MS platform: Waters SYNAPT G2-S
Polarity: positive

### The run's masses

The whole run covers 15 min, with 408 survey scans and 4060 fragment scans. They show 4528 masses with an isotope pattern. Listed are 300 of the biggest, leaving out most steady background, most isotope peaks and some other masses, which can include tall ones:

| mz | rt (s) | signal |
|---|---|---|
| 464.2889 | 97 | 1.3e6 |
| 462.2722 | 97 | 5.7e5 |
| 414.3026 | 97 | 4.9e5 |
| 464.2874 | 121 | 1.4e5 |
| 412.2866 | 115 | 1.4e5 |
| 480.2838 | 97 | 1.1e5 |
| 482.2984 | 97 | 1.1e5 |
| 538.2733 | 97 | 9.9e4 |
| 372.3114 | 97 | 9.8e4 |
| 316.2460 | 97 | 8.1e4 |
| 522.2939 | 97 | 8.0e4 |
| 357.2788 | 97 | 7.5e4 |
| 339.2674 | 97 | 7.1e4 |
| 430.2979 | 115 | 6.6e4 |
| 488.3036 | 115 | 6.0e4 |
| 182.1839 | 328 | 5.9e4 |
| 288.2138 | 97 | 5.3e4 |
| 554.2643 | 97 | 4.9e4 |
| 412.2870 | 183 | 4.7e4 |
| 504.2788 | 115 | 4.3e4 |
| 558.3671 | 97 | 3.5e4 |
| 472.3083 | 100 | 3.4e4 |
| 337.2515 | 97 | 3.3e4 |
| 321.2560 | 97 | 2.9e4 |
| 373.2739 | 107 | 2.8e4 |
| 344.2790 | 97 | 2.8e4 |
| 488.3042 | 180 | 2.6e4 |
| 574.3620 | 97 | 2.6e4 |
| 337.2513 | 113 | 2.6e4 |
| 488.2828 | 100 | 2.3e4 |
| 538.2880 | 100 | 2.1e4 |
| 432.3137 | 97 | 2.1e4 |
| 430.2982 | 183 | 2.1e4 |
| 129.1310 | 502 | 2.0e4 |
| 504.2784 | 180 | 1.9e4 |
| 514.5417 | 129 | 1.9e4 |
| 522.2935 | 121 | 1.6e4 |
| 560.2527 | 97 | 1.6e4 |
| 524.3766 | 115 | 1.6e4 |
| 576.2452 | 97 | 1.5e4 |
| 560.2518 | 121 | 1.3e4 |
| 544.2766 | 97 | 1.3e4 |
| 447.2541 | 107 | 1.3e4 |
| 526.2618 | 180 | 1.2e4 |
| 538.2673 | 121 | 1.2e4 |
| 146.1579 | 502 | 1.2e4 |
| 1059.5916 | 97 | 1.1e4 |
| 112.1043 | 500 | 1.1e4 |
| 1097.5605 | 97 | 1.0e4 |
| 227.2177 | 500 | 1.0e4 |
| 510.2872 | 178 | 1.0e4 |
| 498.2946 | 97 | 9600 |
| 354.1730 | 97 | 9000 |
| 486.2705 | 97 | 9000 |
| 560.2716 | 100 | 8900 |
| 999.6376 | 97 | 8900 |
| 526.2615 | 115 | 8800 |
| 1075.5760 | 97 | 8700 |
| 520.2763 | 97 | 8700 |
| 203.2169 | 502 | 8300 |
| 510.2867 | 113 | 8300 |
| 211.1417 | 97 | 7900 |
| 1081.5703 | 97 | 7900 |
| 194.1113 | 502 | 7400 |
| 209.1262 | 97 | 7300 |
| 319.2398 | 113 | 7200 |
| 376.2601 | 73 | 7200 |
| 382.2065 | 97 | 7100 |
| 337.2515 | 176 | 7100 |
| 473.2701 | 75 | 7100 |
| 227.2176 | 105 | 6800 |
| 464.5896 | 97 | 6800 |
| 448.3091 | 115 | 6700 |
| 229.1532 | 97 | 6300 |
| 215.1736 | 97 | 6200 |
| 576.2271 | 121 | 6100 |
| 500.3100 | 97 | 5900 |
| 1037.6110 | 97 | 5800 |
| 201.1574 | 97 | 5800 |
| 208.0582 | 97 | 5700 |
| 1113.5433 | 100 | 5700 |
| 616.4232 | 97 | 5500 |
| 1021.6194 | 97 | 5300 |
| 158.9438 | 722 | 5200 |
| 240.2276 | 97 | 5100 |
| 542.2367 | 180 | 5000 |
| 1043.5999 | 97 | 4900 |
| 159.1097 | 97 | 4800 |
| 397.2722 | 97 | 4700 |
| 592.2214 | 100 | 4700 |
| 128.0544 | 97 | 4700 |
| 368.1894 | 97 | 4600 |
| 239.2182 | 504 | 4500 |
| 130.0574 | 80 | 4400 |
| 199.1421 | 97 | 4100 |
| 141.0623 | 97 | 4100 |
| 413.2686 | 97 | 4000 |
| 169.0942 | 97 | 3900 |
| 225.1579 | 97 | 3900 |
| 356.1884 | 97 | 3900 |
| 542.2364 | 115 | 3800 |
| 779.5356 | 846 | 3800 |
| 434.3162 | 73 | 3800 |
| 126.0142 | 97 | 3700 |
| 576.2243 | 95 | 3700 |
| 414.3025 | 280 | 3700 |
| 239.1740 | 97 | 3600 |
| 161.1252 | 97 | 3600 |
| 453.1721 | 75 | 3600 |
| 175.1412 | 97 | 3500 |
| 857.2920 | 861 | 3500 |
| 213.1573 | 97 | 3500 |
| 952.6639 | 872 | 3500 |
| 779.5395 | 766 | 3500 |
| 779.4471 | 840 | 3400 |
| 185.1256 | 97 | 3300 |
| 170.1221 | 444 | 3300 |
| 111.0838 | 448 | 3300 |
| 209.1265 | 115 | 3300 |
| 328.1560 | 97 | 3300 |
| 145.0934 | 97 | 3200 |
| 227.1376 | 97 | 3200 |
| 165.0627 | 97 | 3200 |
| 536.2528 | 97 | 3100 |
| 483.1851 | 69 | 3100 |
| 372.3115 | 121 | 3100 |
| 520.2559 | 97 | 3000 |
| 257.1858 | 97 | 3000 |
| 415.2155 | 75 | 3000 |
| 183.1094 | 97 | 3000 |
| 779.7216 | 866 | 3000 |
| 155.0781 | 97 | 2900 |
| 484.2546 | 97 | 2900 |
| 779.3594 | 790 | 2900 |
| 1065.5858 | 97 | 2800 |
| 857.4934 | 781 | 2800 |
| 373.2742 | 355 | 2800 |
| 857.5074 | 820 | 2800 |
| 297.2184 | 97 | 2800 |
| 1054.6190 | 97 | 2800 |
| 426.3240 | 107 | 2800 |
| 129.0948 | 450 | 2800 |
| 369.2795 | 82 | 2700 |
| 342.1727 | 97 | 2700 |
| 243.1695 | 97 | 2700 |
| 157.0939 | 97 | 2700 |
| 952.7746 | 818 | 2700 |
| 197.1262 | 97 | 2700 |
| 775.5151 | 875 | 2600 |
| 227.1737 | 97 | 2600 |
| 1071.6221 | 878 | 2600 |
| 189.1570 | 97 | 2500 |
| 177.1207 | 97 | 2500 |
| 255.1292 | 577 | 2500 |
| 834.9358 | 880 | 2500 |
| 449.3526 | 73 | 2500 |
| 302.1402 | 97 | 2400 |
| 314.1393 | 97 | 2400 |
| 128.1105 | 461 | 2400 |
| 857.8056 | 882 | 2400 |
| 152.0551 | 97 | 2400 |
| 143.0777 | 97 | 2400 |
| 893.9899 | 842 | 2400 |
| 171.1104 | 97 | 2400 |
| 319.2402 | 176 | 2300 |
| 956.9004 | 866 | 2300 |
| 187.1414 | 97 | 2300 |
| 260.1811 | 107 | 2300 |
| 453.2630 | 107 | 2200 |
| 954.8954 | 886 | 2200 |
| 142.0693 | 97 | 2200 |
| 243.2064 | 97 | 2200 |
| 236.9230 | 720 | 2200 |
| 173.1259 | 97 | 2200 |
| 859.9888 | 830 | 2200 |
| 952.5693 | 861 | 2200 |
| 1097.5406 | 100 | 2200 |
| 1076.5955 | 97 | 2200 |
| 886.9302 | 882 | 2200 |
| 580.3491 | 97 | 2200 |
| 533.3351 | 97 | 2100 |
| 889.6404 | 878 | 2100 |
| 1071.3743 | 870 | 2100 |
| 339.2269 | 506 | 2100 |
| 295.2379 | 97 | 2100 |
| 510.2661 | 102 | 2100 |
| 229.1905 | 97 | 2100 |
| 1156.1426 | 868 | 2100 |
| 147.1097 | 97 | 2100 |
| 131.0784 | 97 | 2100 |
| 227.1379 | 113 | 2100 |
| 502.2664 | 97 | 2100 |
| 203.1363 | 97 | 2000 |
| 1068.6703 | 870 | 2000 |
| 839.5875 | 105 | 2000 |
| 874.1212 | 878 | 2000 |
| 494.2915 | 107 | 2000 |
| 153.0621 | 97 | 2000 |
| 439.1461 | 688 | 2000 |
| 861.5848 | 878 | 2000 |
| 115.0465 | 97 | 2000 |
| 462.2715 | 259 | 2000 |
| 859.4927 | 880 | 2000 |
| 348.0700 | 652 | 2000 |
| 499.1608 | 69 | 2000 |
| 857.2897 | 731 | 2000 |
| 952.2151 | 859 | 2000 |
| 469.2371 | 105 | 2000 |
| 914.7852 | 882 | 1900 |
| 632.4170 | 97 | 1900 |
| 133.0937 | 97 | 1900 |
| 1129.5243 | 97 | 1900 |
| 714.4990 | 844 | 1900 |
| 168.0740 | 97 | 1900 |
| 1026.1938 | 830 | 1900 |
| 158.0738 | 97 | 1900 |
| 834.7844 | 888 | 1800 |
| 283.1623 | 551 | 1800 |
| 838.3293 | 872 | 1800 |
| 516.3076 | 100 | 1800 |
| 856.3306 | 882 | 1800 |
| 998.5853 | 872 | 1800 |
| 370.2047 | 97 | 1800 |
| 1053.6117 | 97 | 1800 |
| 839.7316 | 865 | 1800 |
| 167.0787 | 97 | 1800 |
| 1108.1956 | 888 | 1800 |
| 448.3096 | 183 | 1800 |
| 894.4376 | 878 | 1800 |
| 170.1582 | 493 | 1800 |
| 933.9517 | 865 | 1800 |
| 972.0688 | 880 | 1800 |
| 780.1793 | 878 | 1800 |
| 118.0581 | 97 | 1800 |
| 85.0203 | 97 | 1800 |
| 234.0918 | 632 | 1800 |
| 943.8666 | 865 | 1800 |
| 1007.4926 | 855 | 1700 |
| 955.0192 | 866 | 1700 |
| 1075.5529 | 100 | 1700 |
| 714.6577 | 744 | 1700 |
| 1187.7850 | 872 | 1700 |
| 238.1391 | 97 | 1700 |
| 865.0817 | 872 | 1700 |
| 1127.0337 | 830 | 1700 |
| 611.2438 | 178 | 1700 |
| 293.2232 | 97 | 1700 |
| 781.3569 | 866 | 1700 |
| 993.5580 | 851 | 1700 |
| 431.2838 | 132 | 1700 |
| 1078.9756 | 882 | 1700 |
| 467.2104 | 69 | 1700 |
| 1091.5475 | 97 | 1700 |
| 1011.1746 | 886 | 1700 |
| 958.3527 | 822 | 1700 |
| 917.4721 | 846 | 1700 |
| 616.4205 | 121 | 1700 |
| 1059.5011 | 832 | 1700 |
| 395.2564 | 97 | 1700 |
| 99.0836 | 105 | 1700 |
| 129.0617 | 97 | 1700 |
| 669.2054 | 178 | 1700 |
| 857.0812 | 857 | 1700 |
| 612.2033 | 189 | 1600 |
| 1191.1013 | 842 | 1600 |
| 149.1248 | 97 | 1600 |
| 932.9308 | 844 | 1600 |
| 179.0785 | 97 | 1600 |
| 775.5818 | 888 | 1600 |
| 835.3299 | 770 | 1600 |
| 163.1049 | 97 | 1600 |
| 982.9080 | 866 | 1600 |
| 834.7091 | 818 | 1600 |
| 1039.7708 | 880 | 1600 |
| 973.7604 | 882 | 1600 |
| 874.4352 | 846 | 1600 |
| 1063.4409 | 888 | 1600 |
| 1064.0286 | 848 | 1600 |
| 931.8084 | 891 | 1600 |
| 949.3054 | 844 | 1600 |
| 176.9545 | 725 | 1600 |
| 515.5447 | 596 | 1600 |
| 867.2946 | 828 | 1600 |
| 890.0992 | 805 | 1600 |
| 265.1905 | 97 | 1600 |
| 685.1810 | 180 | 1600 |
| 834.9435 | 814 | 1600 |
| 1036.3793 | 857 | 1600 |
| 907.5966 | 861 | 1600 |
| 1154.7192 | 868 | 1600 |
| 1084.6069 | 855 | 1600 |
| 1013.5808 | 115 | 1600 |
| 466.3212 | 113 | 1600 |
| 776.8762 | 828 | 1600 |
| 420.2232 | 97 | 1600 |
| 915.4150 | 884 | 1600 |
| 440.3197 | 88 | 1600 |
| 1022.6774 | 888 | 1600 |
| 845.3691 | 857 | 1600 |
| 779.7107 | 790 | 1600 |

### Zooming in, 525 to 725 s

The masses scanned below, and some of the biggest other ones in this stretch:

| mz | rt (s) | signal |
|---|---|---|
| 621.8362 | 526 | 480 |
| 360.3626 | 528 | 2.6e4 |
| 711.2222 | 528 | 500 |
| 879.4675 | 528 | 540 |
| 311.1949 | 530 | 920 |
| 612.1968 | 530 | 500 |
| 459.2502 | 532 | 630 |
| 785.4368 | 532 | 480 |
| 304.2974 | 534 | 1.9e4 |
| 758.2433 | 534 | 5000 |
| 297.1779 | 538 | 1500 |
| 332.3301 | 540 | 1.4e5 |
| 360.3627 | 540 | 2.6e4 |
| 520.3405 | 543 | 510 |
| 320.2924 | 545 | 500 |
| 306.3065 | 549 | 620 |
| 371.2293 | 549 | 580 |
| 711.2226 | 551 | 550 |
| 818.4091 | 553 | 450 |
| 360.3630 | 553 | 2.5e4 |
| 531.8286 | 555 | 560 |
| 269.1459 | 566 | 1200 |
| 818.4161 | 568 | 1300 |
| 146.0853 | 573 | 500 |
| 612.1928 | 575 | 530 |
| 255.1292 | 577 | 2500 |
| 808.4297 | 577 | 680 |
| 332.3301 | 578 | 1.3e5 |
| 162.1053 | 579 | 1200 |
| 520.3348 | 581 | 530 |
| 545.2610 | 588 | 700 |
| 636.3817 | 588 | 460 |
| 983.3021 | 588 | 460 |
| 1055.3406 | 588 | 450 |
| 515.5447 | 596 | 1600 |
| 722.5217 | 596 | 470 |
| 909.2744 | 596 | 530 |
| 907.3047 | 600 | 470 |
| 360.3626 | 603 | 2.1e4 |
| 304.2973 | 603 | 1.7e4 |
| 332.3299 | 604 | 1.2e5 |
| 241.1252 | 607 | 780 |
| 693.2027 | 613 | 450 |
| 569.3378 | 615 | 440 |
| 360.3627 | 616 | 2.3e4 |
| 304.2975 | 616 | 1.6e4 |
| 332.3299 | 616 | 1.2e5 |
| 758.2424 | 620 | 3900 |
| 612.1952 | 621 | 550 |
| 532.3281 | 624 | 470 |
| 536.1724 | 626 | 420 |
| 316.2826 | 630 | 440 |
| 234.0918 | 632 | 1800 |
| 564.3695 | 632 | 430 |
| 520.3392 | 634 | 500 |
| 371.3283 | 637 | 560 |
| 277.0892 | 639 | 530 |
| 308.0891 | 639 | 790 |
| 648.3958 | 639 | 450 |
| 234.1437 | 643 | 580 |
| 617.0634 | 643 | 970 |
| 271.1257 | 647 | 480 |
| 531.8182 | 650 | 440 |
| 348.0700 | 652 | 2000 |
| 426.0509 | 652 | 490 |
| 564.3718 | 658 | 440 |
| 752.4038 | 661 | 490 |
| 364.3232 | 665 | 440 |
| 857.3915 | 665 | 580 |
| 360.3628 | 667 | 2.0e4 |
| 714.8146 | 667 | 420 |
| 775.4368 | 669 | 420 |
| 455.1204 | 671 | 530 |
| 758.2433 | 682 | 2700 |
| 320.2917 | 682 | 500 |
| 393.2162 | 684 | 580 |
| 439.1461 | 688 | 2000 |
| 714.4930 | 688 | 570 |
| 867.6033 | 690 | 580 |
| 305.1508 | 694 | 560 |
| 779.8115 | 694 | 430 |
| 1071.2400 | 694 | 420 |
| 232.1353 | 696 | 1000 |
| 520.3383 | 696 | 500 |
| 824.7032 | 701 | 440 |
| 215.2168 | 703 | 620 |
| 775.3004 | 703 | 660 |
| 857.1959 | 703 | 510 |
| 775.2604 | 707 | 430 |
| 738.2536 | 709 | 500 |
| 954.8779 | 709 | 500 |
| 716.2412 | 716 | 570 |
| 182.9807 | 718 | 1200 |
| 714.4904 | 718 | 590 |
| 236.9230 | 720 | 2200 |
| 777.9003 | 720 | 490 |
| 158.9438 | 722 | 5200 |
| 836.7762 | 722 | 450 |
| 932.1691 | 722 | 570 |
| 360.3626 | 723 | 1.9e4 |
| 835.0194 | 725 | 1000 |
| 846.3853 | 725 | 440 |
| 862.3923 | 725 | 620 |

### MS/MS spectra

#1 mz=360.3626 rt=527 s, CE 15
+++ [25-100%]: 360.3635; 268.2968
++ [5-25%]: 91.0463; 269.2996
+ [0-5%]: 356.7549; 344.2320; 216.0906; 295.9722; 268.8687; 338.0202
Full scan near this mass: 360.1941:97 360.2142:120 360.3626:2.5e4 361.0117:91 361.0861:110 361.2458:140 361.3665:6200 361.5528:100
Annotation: Likely Cetalkonium, CCCCCCCCCCCCCCCC[N+](C)(C)Cc1ccccc1 or a close isomer (C25H46N, [M]+). This scan alone may not settle the call. Confidence 0.77.
Fragment ions:
- 268.2968 = C18H38N+
- 360.3635 = precursor

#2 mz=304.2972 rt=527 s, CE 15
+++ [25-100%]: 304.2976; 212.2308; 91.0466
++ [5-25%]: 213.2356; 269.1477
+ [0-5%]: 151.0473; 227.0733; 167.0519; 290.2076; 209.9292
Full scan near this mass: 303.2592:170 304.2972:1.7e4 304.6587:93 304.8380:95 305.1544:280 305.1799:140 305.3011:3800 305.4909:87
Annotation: Composition C21H38N+; not identified further. This scan alone may not settle the call.

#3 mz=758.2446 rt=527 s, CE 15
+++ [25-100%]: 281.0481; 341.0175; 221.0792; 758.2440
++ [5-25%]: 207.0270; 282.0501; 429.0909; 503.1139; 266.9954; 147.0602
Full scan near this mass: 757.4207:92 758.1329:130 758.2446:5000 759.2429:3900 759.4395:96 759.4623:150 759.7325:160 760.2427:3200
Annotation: Likely siloxane background ion. This scan alone may not settle the call. Confidence 0.93.

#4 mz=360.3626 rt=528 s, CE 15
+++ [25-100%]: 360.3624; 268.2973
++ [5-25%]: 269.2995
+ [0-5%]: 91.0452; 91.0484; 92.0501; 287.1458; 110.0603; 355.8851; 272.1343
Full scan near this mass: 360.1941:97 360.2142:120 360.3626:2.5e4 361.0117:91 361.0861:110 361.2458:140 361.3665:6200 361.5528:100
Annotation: [M]+ of C25H46N; a weak lead is Cetalkonium, CCCCCCCCCCCCCCCC[N+](C)(C)Cc1ccccc1 or something close to it. Confidence 0.64.
Fragment ions:
- 268.2973 = C18H38N+
- 360.3624 = precursor

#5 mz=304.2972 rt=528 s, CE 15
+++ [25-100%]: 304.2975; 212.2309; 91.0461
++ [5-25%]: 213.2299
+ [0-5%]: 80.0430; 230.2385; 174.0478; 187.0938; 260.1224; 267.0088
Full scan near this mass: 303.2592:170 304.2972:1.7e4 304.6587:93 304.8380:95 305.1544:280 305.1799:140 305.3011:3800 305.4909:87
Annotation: Composition C21H38N+; not identified further.

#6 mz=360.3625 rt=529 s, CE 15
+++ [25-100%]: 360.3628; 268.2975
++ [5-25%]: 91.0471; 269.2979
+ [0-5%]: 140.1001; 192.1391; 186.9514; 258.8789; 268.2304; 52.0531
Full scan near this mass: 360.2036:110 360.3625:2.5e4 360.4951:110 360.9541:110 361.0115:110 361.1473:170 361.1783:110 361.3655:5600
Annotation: Likely Cetalkonium, CCCCCCCCCCCCCCCC[N+](C)(C)Cc1ccccc1 or a close isomer (C25H46N, [M]+). This scan alone may not settle the call. Confidence 0.77.
Fragment ions:
- 268.2975 = C18H38N+
- 360.3628 = precursor

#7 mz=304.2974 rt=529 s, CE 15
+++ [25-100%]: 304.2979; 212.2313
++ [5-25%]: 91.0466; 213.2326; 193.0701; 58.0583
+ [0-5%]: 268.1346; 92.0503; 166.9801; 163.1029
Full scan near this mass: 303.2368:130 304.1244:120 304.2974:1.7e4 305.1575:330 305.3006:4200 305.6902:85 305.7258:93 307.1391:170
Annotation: Composition C21H38N+; not identified further. This scan alone may not settle the call.

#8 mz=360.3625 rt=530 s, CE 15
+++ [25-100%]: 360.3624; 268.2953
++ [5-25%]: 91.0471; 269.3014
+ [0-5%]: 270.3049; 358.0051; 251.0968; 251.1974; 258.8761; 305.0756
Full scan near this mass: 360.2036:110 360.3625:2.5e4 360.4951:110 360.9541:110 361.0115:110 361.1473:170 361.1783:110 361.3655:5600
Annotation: Ion formula probably C25H46N+. This scan alone may not settle the call.

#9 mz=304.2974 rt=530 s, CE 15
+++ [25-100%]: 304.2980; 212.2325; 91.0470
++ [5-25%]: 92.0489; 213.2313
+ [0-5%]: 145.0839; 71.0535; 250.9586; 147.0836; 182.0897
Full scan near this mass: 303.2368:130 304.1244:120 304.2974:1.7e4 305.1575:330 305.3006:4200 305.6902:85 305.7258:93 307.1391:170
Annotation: Composition C21H38N+; not identified further. This scan alone may not settle the call.

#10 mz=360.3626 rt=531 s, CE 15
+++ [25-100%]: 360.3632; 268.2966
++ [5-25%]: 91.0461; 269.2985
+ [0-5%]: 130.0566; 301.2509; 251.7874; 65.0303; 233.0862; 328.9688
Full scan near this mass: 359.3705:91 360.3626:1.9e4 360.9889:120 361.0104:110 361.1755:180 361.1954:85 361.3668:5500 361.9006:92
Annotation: Likely Cetalkonium, CCCCCCCCCCCCCCCC[N+](C)(C)Cc1ccccc1 or a close isomer (C25H46N, [M]+). This scan alone may not settle the call. Confidence 0.77.
Fragment ions:
- 268.2966 = C18H38N+
- 360.3632 = precursor

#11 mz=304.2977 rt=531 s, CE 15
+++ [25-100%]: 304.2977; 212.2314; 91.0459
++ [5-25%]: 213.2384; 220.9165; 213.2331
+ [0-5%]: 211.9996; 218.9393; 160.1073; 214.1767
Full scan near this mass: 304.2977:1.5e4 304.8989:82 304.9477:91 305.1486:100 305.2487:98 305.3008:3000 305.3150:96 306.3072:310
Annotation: Composition C21H38N+; not identified further. This scan alone may not settle the call.

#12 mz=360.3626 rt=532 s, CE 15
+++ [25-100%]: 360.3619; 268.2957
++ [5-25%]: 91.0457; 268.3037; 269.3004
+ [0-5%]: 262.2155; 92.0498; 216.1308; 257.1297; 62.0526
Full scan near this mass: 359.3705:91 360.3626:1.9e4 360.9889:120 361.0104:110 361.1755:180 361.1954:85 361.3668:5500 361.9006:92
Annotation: Likely Cetalkonium, CCCCCCCCCCCCCCCC[N+](C)(C)Cc1ccccc1 or a close isomer (C25H46N, [M]+). This scan alone may not settle the call. Confidence 0.77.
Fragment ions:
- 268.2957 = C18H38N+
- 360.3619 = precursor

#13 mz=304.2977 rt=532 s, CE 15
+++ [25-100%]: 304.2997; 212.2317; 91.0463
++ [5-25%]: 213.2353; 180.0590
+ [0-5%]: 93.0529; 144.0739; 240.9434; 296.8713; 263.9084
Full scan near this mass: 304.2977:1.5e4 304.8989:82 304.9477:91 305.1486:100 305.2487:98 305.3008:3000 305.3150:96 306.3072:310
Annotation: Composition C21H38N+; not identified further. This scan alone may not settle the call. Much of the strong signal is not assigned to this ion.

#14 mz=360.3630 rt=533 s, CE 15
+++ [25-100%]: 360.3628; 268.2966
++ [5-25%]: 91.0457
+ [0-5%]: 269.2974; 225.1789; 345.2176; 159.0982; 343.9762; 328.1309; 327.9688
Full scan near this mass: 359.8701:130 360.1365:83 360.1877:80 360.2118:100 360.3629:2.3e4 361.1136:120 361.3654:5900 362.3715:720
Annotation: Likely Cetalkonium, CCCCCCCCCCCCCCCC[N+](C)(C)Cc1ccccc1 or a close isomer (C25H46N, [M]+). This scan alone may not settle the call. Confidence 0.77.
Fragment ions:
- 268.2966 = C18H38N+
- 360.3628 = precursor

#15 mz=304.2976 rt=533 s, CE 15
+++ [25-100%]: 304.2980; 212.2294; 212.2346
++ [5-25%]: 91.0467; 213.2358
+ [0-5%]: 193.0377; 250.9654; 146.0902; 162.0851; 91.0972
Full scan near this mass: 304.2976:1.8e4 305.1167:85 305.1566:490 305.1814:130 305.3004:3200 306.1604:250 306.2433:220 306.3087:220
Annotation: Composition C21H38N+; not identified further. This scan alone may not settle the call.

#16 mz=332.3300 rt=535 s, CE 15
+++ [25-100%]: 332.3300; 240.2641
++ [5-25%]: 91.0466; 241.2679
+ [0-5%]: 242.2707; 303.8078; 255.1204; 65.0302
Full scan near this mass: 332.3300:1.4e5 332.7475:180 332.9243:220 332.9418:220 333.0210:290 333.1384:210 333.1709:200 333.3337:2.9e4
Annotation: Composition C23H42N+; not identified further. This scan alone may not settle the call.

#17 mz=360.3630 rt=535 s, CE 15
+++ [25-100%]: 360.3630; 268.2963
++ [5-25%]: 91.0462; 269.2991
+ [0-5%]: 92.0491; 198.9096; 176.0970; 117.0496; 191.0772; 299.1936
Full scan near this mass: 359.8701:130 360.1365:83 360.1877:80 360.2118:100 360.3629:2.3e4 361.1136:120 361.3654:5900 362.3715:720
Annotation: [M]+ of C25H46N; a weak lead is Cetalkonium, CCCCCCCCCCCCCCCC[N+](C)(C)Cc1ccccc1 or something close to it. Confidence 0.65.
Fragment ions:
- 268.2963 = C18H38N+
- 360.3630 = precursor

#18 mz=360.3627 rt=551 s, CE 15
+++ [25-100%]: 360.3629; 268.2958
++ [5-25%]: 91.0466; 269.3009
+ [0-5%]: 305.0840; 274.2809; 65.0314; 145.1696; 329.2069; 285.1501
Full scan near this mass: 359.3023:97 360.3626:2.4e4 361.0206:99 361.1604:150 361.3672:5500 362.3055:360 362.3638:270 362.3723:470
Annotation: Likely Cetalkonium, CCCCCCCCCCCCCCCC[N+](C)(C)Cc1ccccc1 or a close isomer (C25H46N, [M]+). This scan alone may not settle the call. Confidence 0.77.
Fragment ions:
- 268.2958 = C18H38N+
- 360.3629 = precursor

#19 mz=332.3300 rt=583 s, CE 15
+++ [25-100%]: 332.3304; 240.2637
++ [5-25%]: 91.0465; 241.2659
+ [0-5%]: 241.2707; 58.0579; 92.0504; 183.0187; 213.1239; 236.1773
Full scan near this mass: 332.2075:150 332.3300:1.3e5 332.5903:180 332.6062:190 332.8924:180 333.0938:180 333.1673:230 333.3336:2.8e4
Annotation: Composition C23H42N+; not identified further. This scan alone may not settle the call.

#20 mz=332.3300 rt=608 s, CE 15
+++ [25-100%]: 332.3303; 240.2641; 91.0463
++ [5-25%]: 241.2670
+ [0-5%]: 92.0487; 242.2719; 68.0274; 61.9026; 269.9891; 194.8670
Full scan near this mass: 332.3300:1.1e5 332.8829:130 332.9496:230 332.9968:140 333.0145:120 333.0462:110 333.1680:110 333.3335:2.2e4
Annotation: Composition C23H42N+; not identified further. This scan alone may not settle the call.

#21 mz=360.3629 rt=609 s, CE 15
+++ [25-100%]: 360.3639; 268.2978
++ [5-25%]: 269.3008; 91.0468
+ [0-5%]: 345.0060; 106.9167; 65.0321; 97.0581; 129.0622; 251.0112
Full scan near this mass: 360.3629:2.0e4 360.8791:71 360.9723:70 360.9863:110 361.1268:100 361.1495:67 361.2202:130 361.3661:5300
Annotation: [M]+ of C25H46N; a weak lead is Cetalkonium, CCCCCCCCCCCCCCCC[N+](C)(C)Cc1ccccc1 or something close to it. Confidence 0.58. Class: Benzene and substituted derivatives. This scan alone may not settle the call.
Fragment ions:
- 268.2978 = C18H38N+
- 360.3639 = precursor

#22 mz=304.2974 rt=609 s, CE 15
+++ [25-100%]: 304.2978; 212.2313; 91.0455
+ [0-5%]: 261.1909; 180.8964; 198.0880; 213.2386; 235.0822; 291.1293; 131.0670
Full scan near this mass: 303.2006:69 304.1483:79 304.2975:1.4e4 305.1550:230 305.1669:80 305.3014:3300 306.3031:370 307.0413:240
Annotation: Composition C21H38N+; not identified further. This scan alone may not settle the call.

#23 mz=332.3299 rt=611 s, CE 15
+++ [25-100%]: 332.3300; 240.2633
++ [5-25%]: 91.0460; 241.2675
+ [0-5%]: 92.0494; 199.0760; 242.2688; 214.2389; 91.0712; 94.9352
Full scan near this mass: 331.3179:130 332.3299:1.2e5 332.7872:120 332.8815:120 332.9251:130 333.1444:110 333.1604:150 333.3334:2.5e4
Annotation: Composition C23H42N+; not identified further. This scan alone may not settle the call.

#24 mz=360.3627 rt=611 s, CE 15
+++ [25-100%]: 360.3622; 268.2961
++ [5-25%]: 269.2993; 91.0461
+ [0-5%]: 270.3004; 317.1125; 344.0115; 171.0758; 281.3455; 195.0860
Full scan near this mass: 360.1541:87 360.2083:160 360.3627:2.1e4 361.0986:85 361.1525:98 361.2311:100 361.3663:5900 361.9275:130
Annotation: [M]+ of C25H46N; a weak lead is Cetalkonium, CCCCCCCCCCCCCCCC[N+](C)(C)Cc1ccccc1 or something close to it. Confidence 0.58. Class: Benzene and substituted derivatives. This scan alone may not settle the call.
Fragment ions:
- 268.2961 = C18H38N+
- 360.3622 = precursor

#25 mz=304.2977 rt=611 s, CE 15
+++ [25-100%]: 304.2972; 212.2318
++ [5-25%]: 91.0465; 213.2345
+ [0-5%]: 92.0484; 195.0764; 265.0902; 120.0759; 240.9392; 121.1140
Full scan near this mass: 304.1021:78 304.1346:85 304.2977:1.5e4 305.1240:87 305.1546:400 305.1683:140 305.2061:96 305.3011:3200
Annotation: Composition C21H38N+; not identified further. This scan alone may not settle the call.

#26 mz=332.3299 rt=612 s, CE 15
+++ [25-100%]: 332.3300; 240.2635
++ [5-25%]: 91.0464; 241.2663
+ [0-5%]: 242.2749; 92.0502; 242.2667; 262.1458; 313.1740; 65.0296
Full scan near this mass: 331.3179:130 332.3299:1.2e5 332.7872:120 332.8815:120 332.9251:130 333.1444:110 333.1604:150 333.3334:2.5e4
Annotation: Composition C23H42N+; not identified further. This scan alone may not settle the call.

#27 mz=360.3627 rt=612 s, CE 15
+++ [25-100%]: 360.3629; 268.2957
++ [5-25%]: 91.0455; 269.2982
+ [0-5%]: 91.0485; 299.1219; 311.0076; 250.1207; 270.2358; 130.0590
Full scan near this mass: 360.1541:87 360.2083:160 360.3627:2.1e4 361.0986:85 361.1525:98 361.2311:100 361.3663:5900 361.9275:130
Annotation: [M]+ of C25H46N; a weak lead is Cetalkonium, CCCCCCCCCCCCCCCC[N+](C)(C)Cc1ccccc1 or something close to it. Confidence 0.63.
Fragment ions:
- 268.2957 = C18H38N+
- 360.3629 = precursor

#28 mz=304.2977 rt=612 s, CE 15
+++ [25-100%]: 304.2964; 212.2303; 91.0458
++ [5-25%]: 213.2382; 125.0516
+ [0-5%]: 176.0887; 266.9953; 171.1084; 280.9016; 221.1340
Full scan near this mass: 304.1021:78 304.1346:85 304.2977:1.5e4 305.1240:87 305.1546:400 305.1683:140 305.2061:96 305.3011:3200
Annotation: Composition C21H38N+; not identified further. This scan alone may not settle the call. Much of the strong signal is not assigned to this ion.

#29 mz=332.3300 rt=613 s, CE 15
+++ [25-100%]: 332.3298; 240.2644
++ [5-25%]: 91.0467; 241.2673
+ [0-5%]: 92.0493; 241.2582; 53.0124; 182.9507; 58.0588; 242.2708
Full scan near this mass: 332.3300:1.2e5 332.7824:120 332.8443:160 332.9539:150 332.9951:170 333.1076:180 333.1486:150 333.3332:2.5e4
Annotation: Composition C23H42N+; not identified further. This scan alone may not settle the call.

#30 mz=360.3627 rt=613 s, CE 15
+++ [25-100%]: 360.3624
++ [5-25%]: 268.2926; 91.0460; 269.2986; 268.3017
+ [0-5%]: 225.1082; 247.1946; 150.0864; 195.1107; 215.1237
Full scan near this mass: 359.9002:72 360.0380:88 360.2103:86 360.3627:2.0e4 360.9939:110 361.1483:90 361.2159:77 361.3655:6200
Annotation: Ion formula probably C25H46N+. This scan alone may not settle the call.

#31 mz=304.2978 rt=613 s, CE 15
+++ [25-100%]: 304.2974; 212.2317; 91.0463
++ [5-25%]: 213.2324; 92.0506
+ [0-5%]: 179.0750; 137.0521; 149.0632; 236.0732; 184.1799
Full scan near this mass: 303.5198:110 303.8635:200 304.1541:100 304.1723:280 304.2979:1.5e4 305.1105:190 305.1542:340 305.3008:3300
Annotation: Composition C21H38N+; not identified further. This scan alone may not settle the call. Much of the strong signal is not assigned to this ion.

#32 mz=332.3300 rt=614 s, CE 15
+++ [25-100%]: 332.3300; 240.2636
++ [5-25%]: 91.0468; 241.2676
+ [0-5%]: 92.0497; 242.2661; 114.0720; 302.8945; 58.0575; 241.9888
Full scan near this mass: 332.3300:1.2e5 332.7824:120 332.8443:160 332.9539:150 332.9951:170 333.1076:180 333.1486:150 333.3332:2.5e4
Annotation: Composition C23H42N+; not identified further. This scan alone may not settle the call.

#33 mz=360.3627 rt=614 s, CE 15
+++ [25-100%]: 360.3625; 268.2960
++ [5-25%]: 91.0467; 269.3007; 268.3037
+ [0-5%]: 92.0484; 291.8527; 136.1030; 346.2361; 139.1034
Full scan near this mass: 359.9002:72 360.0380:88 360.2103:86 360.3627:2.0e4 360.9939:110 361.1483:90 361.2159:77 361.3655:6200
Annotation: Ion formula probably C25H46N+. This scan alone may not settle the call.

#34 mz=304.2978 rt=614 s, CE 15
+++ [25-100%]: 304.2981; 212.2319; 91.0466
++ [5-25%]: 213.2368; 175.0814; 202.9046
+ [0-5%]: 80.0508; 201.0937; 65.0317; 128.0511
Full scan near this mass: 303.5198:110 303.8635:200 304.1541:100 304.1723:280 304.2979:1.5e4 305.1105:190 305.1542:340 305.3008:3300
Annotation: Composition C21H38N+; not identified further. This scan alone may not settle the call.

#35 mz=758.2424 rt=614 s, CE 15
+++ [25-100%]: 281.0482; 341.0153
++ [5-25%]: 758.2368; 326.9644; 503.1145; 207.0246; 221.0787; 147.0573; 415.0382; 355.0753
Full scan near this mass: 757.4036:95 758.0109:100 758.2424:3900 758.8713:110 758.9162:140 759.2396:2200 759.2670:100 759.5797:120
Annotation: Ion formula probably C33H44NO19+. This scan alone may not settle the call. Confidence 0.77.
Fragment ions:
- 221.0787 = C12H13O4+
- 281.0482 = C9H13O10+
- 503.1145 = C24H23O12+

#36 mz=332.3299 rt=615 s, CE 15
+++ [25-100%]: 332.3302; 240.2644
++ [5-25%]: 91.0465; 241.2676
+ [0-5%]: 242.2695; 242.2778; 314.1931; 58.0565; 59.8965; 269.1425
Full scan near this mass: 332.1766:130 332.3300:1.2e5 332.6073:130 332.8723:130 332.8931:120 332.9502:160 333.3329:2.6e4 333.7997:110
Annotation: Composition C23H42N+; not identified further. This scan alone may not settle the call.

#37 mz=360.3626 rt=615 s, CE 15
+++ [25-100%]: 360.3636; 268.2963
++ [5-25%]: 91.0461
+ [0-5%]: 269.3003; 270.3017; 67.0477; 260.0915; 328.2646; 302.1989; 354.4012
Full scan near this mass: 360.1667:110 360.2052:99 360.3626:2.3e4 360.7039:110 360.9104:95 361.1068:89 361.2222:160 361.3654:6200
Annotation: [M]+ of C25H46N; a weak lead is Cetalkonium, CCCCCCCCCCCCCCCC[N+](C)(C)Cc1ccccc1 or something close to it. Confidence 0.58. Class: Benzene and substituted derivatives. This scan alone may not settle the call.
Fragment ions:
- 268.2963 = C18H38N+
- 360.3636 = precursor

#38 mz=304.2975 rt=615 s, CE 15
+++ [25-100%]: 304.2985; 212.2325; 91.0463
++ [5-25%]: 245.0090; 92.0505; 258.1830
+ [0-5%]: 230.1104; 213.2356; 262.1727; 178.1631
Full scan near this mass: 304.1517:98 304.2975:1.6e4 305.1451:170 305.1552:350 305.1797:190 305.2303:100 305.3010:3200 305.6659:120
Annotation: Composition C21H38N+; not identified further. This scan alone may not settle the call.

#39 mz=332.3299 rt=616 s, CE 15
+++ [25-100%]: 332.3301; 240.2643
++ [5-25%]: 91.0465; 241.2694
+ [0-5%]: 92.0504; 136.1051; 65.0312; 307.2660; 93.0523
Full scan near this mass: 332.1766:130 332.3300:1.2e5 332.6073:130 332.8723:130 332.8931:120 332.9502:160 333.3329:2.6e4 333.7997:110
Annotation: Composition C23H42N+; not identified further. This scan alone may not settle the call.

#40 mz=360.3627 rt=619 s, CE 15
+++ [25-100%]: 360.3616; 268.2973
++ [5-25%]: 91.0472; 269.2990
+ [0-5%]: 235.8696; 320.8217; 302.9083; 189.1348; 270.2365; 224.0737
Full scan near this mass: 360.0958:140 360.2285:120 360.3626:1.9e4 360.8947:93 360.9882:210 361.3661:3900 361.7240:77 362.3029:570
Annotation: Ion formula probably C25H46N+. This scan alone may not settle the call.

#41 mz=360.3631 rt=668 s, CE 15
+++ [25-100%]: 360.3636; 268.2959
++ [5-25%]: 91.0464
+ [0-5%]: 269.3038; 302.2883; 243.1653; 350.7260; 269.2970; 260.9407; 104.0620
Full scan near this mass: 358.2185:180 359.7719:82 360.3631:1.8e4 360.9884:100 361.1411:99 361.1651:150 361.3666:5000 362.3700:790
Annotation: [M]+ of C25H46N; a weak lead is Cetalkonium, CCCCCCCCCCCCCCCC[N+](C)(C)Cc1ccccc1 or something close to it. Confidence 0.62. Class: Benzene and substituted derivatives.
Fragment ions:
- 268.2959 = C18H38N+
- 360.3636 = precursor

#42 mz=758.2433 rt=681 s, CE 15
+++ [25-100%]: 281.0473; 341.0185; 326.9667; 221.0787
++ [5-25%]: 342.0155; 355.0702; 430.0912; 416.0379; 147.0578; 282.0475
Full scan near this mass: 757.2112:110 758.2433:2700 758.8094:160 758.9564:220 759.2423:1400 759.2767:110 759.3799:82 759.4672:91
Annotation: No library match. Tentative formulas, best first: C33H45NO17P+ 0.31.

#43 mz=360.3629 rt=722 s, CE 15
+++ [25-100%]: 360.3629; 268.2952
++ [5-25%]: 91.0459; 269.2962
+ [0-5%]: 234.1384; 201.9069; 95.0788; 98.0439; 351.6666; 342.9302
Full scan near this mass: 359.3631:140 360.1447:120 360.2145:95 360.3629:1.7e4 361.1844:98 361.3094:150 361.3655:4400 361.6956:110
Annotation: Ion formula probably C25H46N+. This scan alone may not settle the call.

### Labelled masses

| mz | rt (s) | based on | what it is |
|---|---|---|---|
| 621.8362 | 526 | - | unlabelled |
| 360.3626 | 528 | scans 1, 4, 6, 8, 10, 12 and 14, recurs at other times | likely Cetalkonium or an isomer, C25H46N [M]+, usually a lab contaminant (perhaps background, or a peak's tail) |
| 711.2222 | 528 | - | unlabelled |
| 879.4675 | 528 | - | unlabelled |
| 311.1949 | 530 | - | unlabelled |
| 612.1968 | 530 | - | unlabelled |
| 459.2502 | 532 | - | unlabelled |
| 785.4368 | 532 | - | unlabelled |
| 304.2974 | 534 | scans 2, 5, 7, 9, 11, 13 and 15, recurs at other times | probably C21H38N+ (perhaps background, or a peak's tail) |
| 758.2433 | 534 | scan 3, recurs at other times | probably a siloxane background ion (perhaps background, or a peak's tail) |
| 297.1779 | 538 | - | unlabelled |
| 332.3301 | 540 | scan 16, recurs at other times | probably C23H42N+ (perhaps background, or a peak's tail) |
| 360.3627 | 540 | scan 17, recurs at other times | tentatively Cetalkonium or an isomer, C25H46N [M]+, usually a lab contaminant (perhaps background, or a peak's tail) |
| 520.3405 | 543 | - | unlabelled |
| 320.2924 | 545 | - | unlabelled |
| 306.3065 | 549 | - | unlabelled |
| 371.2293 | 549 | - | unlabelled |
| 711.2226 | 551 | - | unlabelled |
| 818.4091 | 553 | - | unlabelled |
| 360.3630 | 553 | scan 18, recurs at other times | likely Cetalkonium or an isomer, C25H46N [M]+, usually a lab contaminant (perhaps background, or a peak's tail) |
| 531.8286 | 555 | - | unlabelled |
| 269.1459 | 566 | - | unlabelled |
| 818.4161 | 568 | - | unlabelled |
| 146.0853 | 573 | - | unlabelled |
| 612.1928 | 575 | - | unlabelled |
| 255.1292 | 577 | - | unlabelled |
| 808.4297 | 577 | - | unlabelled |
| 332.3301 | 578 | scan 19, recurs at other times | probably C23H42N+ (perhaps background, or a peak's tail) |
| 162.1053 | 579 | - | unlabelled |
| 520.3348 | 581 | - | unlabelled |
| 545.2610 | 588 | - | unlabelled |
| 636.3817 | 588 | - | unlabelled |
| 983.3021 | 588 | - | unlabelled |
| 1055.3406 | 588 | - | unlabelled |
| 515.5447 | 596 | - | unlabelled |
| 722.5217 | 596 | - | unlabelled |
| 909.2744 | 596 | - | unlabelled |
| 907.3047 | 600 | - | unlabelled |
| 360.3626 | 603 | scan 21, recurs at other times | tentatively Cetalkonium or an isomer, C25H46N [M]+, usually a lab contaminant (perhaps background, or a peak's tail) |
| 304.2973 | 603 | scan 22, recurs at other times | probably C21H38N+ (perhaps background, or a peak's tail) |
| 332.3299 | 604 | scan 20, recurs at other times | probably C23H42N+ (perhaps background, or a peak's tail) |
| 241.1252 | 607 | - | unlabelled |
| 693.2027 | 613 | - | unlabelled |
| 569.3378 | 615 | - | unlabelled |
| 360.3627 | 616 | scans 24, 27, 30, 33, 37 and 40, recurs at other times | tentatively Cetalkonium or an isomer, C25H46N [M]+, usually a lab contaminant (perhaps background, or a peak's tail) |
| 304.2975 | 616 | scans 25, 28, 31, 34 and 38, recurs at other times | probably C21H38N+ (perhaps background, or a peak's tail) |
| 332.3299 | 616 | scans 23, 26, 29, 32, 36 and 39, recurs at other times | probably C23H42N+ (perhaps background, or a peak's tail) |
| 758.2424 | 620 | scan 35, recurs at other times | tentatively C33H44NO19+ (perhaps background, or a peak's tail) |
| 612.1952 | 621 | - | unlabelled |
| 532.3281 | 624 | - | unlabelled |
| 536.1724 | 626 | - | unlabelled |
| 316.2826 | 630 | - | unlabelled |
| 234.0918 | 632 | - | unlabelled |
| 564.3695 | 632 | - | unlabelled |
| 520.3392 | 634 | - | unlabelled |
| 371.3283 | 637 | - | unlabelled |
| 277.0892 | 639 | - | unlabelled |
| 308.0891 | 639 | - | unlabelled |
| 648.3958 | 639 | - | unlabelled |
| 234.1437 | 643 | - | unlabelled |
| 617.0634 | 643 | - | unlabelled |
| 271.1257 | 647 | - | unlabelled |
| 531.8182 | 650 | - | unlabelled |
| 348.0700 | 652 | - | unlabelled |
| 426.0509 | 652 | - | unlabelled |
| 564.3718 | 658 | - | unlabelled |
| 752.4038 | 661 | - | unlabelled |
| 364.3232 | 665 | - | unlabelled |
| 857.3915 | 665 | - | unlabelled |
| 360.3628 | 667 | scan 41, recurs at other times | tentatively Cetalkonium or an isomer, C25H46N [M]+, usually a lab contaminant (perhaps background, or a peak's tail) |
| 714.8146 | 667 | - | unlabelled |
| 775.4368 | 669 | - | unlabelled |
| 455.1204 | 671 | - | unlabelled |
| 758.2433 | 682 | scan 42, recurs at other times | unlabelled (perhaps background, or a peak's tail) |
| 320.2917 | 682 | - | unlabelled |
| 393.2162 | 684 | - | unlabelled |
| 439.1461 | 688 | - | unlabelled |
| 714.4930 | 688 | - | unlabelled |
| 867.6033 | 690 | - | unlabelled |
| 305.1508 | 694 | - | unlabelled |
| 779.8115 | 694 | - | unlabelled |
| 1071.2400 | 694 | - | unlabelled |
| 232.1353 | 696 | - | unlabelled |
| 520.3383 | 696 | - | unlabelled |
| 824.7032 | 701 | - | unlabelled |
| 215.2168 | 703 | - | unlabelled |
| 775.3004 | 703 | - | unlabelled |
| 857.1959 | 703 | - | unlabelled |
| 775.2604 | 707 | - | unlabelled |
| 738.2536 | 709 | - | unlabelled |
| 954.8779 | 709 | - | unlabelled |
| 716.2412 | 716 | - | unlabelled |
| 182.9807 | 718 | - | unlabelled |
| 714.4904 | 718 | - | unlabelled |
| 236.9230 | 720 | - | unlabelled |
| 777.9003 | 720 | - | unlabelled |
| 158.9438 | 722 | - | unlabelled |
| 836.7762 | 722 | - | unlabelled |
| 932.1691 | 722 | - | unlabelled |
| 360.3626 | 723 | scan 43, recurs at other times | tentatively C25H46N+ (perhaps background, or a peak's tail) |
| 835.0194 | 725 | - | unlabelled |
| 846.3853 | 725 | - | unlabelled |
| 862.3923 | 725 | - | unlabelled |